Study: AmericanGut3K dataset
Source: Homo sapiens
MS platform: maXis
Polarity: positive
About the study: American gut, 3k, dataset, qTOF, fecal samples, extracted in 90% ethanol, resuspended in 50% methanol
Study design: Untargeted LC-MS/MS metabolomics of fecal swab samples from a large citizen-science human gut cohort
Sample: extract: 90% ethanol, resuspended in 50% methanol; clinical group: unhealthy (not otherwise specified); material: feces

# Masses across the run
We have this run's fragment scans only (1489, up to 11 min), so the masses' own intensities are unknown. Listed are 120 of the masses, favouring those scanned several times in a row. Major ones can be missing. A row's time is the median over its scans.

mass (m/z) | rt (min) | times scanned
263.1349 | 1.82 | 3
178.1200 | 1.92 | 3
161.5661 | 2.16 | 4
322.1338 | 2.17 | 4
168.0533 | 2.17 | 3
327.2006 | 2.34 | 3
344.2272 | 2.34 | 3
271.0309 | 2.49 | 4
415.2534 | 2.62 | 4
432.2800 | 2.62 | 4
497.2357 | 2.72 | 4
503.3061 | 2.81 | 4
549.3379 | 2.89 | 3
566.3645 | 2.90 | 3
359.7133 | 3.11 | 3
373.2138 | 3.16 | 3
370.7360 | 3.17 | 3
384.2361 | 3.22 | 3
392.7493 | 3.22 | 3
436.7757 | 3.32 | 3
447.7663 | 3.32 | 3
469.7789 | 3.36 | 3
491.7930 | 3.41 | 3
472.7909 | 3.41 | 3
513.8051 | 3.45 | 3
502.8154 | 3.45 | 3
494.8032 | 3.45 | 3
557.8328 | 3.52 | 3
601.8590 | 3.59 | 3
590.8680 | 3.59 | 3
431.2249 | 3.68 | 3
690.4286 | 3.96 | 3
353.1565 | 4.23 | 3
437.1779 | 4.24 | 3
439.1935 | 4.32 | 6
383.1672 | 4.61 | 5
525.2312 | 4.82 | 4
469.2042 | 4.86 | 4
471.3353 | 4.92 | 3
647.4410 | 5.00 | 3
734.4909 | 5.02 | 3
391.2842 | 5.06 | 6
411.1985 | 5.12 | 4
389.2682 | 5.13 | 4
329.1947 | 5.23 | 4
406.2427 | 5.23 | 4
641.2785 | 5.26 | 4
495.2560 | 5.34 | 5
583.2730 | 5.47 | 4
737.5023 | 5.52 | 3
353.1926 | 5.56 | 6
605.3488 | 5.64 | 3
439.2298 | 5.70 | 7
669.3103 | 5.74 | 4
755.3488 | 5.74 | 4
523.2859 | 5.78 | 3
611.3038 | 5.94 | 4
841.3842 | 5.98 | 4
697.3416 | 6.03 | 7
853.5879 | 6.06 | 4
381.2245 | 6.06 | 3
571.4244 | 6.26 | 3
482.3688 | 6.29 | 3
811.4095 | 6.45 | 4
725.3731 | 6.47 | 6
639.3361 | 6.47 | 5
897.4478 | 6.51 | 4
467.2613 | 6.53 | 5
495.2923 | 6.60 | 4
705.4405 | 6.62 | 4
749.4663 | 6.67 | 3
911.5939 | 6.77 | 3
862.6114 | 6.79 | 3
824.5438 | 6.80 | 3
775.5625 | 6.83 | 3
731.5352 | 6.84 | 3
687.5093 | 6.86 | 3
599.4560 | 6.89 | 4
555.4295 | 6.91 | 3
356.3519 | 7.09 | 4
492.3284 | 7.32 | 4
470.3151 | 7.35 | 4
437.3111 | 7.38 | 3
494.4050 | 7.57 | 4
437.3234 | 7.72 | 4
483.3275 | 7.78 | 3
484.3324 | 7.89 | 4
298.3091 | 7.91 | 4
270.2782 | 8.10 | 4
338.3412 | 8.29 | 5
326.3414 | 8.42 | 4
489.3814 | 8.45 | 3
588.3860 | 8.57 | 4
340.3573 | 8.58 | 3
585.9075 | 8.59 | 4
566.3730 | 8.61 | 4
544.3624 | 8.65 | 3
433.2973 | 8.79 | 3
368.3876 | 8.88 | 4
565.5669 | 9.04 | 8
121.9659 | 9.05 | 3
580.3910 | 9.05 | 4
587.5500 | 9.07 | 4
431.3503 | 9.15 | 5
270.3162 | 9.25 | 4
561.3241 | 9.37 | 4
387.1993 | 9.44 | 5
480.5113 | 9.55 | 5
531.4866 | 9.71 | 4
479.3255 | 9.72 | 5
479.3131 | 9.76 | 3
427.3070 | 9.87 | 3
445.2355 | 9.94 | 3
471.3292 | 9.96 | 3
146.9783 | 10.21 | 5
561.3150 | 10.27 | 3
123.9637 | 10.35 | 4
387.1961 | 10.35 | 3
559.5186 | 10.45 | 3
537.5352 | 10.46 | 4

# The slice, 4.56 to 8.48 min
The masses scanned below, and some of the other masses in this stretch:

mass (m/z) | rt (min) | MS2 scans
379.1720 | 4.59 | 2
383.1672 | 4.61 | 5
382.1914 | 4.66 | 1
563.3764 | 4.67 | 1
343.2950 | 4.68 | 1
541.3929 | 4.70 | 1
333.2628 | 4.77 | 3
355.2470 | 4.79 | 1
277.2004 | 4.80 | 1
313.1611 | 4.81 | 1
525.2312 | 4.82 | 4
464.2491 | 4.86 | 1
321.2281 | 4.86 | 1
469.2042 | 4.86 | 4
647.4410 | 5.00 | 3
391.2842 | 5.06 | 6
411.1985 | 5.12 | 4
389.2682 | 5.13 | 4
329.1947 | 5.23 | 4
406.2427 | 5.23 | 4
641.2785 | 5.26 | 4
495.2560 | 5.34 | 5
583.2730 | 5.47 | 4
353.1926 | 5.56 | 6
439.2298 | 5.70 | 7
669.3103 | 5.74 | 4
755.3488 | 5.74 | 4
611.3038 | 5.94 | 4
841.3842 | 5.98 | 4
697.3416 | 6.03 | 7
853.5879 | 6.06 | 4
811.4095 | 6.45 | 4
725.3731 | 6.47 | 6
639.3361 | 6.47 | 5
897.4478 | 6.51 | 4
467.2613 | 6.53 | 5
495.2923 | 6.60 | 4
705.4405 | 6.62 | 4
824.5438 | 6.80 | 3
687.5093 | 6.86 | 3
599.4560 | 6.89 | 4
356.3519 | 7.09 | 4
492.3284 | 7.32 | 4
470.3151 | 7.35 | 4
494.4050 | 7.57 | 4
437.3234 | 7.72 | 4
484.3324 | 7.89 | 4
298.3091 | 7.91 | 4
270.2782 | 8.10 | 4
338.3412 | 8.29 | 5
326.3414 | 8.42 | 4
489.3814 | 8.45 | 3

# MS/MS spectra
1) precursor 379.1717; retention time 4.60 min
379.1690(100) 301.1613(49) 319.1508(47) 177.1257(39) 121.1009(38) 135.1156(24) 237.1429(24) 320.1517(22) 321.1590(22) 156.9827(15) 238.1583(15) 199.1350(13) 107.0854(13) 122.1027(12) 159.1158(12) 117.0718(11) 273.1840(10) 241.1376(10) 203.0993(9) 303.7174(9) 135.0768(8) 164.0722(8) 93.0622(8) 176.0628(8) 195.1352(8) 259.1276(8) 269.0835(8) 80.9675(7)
Precursor loses C2H4O2 to 319.1508. Fragments with one fitting formula: 159.1158 C12H15+, 121.1009 C9H13+, 107.0854 C8H11+.

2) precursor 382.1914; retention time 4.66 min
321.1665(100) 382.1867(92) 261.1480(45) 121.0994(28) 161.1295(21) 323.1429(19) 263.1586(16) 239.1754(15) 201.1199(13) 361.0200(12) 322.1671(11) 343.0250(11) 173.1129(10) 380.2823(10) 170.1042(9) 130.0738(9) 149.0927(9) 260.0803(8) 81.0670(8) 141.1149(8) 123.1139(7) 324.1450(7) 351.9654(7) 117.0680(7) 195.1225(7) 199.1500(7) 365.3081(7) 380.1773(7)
Best ion formula, uncertain: C22H25FN3O2+. A better scan would help confirm this.

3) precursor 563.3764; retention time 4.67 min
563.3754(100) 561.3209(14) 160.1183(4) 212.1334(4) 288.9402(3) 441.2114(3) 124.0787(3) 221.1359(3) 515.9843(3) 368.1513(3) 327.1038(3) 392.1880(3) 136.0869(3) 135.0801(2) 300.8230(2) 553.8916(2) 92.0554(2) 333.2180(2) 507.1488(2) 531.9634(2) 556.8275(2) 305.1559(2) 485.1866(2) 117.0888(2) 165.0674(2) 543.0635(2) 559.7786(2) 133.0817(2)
The ion is C27H56NaO10+. This ion alone may not settle the call.

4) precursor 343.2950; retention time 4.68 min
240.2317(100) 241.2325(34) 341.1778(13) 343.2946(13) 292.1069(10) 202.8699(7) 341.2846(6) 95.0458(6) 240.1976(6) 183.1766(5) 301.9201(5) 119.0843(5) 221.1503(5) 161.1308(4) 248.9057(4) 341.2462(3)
The ion is C19H39N2O3+. Likely class: Carboxylic acids and derivatives. A better scan would help confirm this.
Peaks: 343.2946: precursor; 240.2317: C15H30NO+; 119.0843: C9H11+

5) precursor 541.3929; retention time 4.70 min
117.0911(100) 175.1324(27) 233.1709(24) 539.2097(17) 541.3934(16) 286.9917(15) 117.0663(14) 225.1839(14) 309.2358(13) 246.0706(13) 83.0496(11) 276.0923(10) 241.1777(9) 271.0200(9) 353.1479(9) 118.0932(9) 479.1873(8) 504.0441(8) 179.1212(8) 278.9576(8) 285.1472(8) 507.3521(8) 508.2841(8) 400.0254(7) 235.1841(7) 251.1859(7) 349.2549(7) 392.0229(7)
Likely PPG (9), CC(O)COC(C)COC(C)COC(C)COC(C)COC(C)COC(C)COC(C)COC(C)CO (C27H56O10, [M+H]+). Likely class: Organooxygen compounds.
Candidates for C27H56O10 [M+H]+, with the chance of each: PPG (9), CC(O)COC(C)COC(C)COC(C)COC(C)COC(C)COC(C)COC(C)COC(C)CO, p=83%; not listed, p=17%
Peaks: 541.3934: precursor; 507.3521: C26H51O9+; 251.1859: C12H27O5+; 225.1839: C14H25O2+; 175.1324: C9H19O3+; 117.0911: C6H13O2+; 83.0496: C5H7O+

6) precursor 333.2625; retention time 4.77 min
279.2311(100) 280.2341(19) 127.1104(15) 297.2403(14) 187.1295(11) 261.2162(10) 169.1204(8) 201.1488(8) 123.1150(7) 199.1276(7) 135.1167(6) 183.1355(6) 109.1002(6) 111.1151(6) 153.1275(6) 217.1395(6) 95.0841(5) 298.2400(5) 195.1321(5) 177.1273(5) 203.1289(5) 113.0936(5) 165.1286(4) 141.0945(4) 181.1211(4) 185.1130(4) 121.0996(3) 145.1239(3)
Likely formula C18H36O5 ([M+H]+, ion C18H37O5+). A better scan would help confirm this.
Candidates for C18H36O5 [M+H]+, with the chance of each: Isophloionolic acid, O=C(O)CCCCCCCC(O)C(O)CCCCCCCCO, p=13%; 9,10,13-trihydroxystearic acid, CCCCCC(O)CCC(O)C(O)CCCCCCCC(=O)O, p=5%; 9,10,12-trihydroxyoctadecanoic acid, CCCCCCC(O)CC(O)C(O)CCCCCCCC(=O)O, p=4%; not listed, p=78%
Peaks: 297.2403: C18H33O3+ loss of 2 H2O; 279.2311: C18H31O2+ loss of 3 H2O; 201.1488: C11H21O3+; 181.1211: C11H17O2+; 177.1273: C12H17O+; 153.1275: C10H17O+; 135.1167: C10H15+; 109.1002: C8H13+

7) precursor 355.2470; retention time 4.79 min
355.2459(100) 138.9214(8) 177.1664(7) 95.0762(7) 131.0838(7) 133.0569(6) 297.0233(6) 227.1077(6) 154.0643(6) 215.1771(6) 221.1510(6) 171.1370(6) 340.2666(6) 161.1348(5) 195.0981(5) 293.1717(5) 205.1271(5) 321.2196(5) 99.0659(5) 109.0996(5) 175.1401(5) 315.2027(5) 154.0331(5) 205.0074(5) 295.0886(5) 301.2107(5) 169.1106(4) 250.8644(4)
Appears at about the same time as scan 6, and together they fit one molecule, C18H36O5, as [M+H]+ there and [M+Na]+ here. That would make the ion C18H36NaO5+.

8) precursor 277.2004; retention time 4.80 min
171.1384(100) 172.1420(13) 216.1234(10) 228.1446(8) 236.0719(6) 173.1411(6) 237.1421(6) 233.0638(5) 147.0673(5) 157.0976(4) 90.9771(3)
Best ion formula, uncertain: C14H29O5+. A better scan would help confirm this.
Peaks: 171.1384: C10H19O2+

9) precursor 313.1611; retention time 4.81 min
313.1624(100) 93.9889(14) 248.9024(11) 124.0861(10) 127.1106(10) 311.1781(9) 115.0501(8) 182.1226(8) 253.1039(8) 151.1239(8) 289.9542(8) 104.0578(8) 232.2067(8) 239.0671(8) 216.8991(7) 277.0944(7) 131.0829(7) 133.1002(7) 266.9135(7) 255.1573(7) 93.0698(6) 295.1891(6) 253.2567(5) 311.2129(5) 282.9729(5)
Best ion formula, uncertain: C14H26NaO6+. A better scan would help confirm this.

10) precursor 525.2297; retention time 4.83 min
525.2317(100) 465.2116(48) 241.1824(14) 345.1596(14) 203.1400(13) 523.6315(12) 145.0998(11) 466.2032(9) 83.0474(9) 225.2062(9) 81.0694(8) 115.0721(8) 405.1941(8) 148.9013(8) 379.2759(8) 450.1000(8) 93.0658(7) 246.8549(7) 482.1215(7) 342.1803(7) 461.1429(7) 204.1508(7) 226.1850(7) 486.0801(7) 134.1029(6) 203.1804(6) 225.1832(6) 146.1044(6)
Best ion formula, uncertain: C24H38NaO11+. A better scan would help confirm this.

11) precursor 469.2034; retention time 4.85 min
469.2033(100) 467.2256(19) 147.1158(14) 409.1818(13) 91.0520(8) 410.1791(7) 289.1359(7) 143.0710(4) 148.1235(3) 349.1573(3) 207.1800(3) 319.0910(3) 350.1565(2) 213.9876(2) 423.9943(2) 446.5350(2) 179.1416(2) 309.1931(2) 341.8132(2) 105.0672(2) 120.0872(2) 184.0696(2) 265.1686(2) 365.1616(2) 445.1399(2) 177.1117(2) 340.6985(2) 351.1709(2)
Best ion formula, uncertain: C21H34NaO10+. A better scan would help confirm this.

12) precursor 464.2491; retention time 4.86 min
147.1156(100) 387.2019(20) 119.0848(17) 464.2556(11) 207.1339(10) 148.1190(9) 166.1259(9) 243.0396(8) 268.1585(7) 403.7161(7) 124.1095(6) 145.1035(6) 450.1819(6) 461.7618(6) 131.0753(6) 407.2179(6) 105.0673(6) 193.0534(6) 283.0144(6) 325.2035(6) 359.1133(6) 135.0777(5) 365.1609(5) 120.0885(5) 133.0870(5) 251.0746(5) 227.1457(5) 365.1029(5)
Best ion formula, uncertain: C21H38NO10+. A better scan would help confirm this.
Peaks: 387.2019: C19H31O8+ loss of C2H7NO2; 365.1609: C19H25O7+; 251.0746: C9H15O8+; 147.1156: C11H15+; 119.0848: C9H11+

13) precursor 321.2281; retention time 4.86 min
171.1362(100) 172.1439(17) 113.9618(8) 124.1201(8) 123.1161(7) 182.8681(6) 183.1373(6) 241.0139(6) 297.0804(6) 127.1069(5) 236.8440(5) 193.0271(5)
The ion is C16H33O6+. A better scan would help confirm this. Some main peaks are unassigned, so the spectrum may be mixed.

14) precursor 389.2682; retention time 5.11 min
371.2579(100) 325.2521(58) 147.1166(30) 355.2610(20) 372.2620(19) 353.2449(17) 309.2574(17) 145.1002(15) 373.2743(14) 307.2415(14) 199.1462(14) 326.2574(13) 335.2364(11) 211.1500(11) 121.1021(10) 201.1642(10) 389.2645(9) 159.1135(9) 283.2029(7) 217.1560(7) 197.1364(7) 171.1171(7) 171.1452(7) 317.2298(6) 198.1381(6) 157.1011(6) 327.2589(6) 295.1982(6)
The ion is C24H37O4+. Likely class: Steroids and steroid derivatives. Possibly formed in the source.
Peaks: 389.2645: precursor; 371.2579: C24H35O3+ loss of H2O; 353.2449: C24H33O2+ loss of 2 H2O; 335.2364: C24H31O+ loss of 3 H2O; 325.2521: C23H33O+ loss of CH2O2 + H2O; 309.2574: C23H33+ loss of CH4O4; 307.2415: C23H31+; 201.1642: C15H21+; 171.1171: C13H15+; 157.1011: C12H13+; 147.1166: C11H15+; 145.1002: C11H13+

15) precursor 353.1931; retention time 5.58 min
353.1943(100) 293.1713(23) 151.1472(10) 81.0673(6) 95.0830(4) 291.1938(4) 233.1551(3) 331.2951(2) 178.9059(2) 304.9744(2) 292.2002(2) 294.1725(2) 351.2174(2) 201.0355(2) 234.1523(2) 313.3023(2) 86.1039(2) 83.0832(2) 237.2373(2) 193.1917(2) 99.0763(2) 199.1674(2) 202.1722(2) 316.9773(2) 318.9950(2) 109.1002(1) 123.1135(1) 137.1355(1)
Likely formula C17H30O6 ([M+Na]+, ion C17H30NaO6+).
Candidates for C17H30O6 [M+Na]+, with the chance of each: (3,7-diacetyloxy-2,8-dimethylnonan-5-yl) acetate, CC(=O)OC(CC(OC(C)=O)C(C)C)CC(OC(C)=O)C(C)C, p=11%; 2,2-bis(acetyloxymethyl)nonyl acetate, CCCCCCCC(COC(C)=O)(COC(C)=O)COC(C)=O, p=11%; not listed, p=78%
Peaks: 353.1943: precursor; 293.1713: C15H26NaO4+ loss of C2H4O2; 291.1938: C16H28NaO3+ loss of CH2O3; 201.0355: C6H10NaO6+; 151.1472: C11H19+; 109.1002: C8H13+

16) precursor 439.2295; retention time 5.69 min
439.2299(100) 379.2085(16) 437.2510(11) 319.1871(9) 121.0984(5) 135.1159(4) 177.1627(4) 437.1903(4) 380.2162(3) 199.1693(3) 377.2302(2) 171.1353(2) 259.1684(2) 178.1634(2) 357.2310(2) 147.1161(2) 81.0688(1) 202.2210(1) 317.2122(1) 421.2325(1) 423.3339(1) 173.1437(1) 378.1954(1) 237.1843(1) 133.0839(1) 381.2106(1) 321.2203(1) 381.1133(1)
Likely formula C21H36O8 ([M+Na]+, ion C21H36NaO8+).
Peaks: 439.2299: precursor; 379.2085: C19H32NaO6+ loss of C2H4O2; 377.2302: C20H34NaO5+ loss of CH2O3; 319.1871: C17H28NaO4+; 317.2122: C20H29O3+; 237.1843: C15H25O2+; 199.1693: C12H23O2+; 177.1627: C13H21+; 147.1161: C11H15+; 135.1159: C10H15+; 81.0688: C6H9+

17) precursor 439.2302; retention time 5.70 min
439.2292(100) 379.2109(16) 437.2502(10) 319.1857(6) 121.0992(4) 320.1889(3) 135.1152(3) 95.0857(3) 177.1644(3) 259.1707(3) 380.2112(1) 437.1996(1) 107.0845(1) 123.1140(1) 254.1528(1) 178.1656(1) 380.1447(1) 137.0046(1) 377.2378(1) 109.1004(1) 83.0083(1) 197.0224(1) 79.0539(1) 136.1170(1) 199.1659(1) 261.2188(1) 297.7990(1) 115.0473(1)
Likely formula C21H36O8 ([M+Na]+, ion C21H36NaO8+). Likely class: Carboxylic acids and derivatives.
Peaks: 439.2292: precursor; 379.2109: C21H31O6+; 319.1857: C17H28NaO4+; 261.2188: C16H30NaO+; 177.1644: C13H21+; 109.1004: C8H13+; 107.0845: C8H11+; 95.0857: C7H11+; 79.0539: C6H7+

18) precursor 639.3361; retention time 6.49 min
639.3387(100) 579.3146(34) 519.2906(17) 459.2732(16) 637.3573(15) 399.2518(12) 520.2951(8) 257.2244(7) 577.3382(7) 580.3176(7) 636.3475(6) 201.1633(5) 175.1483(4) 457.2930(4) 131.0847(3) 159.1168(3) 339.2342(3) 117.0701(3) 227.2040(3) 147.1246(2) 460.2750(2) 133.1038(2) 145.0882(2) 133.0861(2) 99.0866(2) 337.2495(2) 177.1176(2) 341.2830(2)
Level 4: C36H40F2N8O | [M+H]+.
Peaks: 639.3387: precursor; 577.3382: C34H41N8O+ loss of C2F2; 457.2930: C29H37N4O+; 399.2518: C26H31N4+; 339.2342: C18H29F2N4+; 257.2244: C19H29+; 147.1246: C5H15N4O+; 145.0882: C5H10FN4+; 131.0847: C10H11+

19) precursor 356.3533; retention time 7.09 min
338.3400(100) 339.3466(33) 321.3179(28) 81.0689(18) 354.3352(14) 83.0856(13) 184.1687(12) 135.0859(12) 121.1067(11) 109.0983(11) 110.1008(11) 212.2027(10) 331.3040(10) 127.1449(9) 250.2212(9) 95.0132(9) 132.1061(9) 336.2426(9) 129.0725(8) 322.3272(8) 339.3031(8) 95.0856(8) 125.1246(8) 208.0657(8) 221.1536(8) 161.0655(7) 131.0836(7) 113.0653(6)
The ion is C22H46NO2+.
Peaks: 338.3400: C22H44NO+ loss of H2O; 184.1687: C11H22NO+; 95.0856: C7H11+; 83.0856: C6H11+; 81.0689: C6H9+

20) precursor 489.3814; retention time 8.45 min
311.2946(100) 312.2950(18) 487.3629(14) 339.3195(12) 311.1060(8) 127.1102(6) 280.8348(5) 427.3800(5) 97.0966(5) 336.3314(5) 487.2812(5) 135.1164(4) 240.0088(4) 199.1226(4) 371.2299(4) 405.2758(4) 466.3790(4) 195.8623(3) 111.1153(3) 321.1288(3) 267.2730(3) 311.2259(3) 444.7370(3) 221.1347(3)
Likely formula C27H52O7 ([M+H]+, ion C27H53O7+).
Candidates for C27H52O7 [M+H]+, with the chance of each: CCCCCCCCCCCCCCCCCC(=O)OCCOCCOCCOCCC(=O)O, p=23%; CCCCCCCCCCCCCCCCCC(=O)OCCOCCOCCOCC(=O)OC, p=4%; not listed, p=73%
Peaks: 427.3800: C26H51O4+ loss of CH2O3; 311.2946: C20H39O2+; 135.1164: C10H15+

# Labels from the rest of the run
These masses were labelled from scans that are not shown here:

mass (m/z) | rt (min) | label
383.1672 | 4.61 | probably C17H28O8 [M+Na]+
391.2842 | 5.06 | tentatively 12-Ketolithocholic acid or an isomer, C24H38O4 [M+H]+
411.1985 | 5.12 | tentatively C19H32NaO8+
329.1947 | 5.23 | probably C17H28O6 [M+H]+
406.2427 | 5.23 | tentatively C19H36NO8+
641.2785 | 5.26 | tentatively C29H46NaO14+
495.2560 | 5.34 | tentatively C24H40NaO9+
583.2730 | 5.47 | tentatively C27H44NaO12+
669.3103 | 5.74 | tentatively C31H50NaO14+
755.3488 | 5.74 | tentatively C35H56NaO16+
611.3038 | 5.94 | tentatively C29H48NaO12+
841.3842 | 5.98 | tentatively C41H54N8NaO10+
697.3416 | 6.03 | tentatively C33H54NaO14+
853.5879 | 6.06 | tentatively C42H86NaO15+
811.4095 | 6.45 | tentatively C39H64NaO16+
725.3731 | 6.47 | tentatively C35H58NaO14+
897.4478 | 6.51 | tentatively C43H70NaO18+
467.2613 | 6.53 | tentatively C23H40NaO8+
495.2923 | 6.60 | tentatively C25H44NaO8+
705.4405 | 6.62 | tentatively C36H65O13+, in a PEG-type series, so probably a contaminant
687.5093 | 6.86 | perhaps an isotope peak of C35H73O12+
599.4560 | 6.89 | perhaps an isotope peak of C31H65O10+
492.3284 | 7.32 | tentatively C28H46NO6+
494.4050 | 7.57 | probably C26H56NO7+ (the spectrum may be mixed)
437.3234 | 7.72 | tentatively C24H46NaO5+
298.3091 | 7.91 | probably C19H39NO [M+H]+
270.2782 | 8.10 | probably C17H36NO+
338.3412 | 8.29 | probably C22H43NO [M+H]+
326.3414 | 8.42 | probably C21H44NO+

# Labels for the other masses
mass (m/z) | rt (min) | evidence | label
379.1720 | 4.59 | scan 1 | not assigned
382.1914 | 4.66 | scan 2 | tentatively C22H25FN3O2+
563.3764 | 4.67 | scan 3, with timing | probably [M+Na]+ of the molecule that gives 541.3929 (likely PPG (9)), usually a lab contaminant
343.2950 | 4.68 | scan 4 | probably C19H39N2O3+
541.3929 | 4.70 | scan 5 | likely PPG (9), C27H56O10 [M+H]+, usually a lab contaminant
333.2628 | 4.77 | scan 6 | probably C18H36O5 [M+H]+
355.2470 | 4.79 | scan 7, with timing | probably [M+Na]+ of the molecule that gives 333.2628 (C18H36O5)
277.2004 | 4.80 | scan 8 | tentatively C14H29O5+
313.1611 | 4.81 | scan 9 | tentatively C14H26NaO6+
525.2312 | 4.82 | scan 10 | tentatively C24H38NaO11+
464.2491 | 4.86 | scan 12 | tentatively C21H38NO10+
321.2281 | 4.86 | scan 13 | probably C16H33O6+ (the spectrum may be mixed)
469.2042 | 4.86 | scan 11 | tentatively C21H34NaO10+
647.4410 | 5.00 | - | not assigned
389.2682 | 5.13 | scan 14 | C24H37O4+
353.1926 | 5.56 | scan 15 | probably C17H30O6 [M+Na]+
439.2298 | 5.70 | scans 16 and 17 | probably C21H36O8 [M+Na]+
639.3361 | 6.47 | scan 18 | probably C36H40F2N8O [M+H]+
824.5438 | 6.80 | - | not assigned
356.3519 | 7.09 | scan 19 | C22H46NO2+
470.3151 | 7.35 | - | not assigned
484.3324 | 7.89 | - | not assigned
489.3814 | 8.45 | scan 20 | probably C27H52O7 [M+H]+

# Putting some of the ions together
- At 4.70 min, 2 masses probably come from one molecule, likely PPG (9) (C27H56O10), usually a lab contaminant: 541.3929 [M+H]+ and 563.3764 [M+Na]+.
- At 4.77 min, 2 masses probably come from one molecule, C18H36O5: 333.2628 [M+H]+ and 355.2470 [M+Na]+.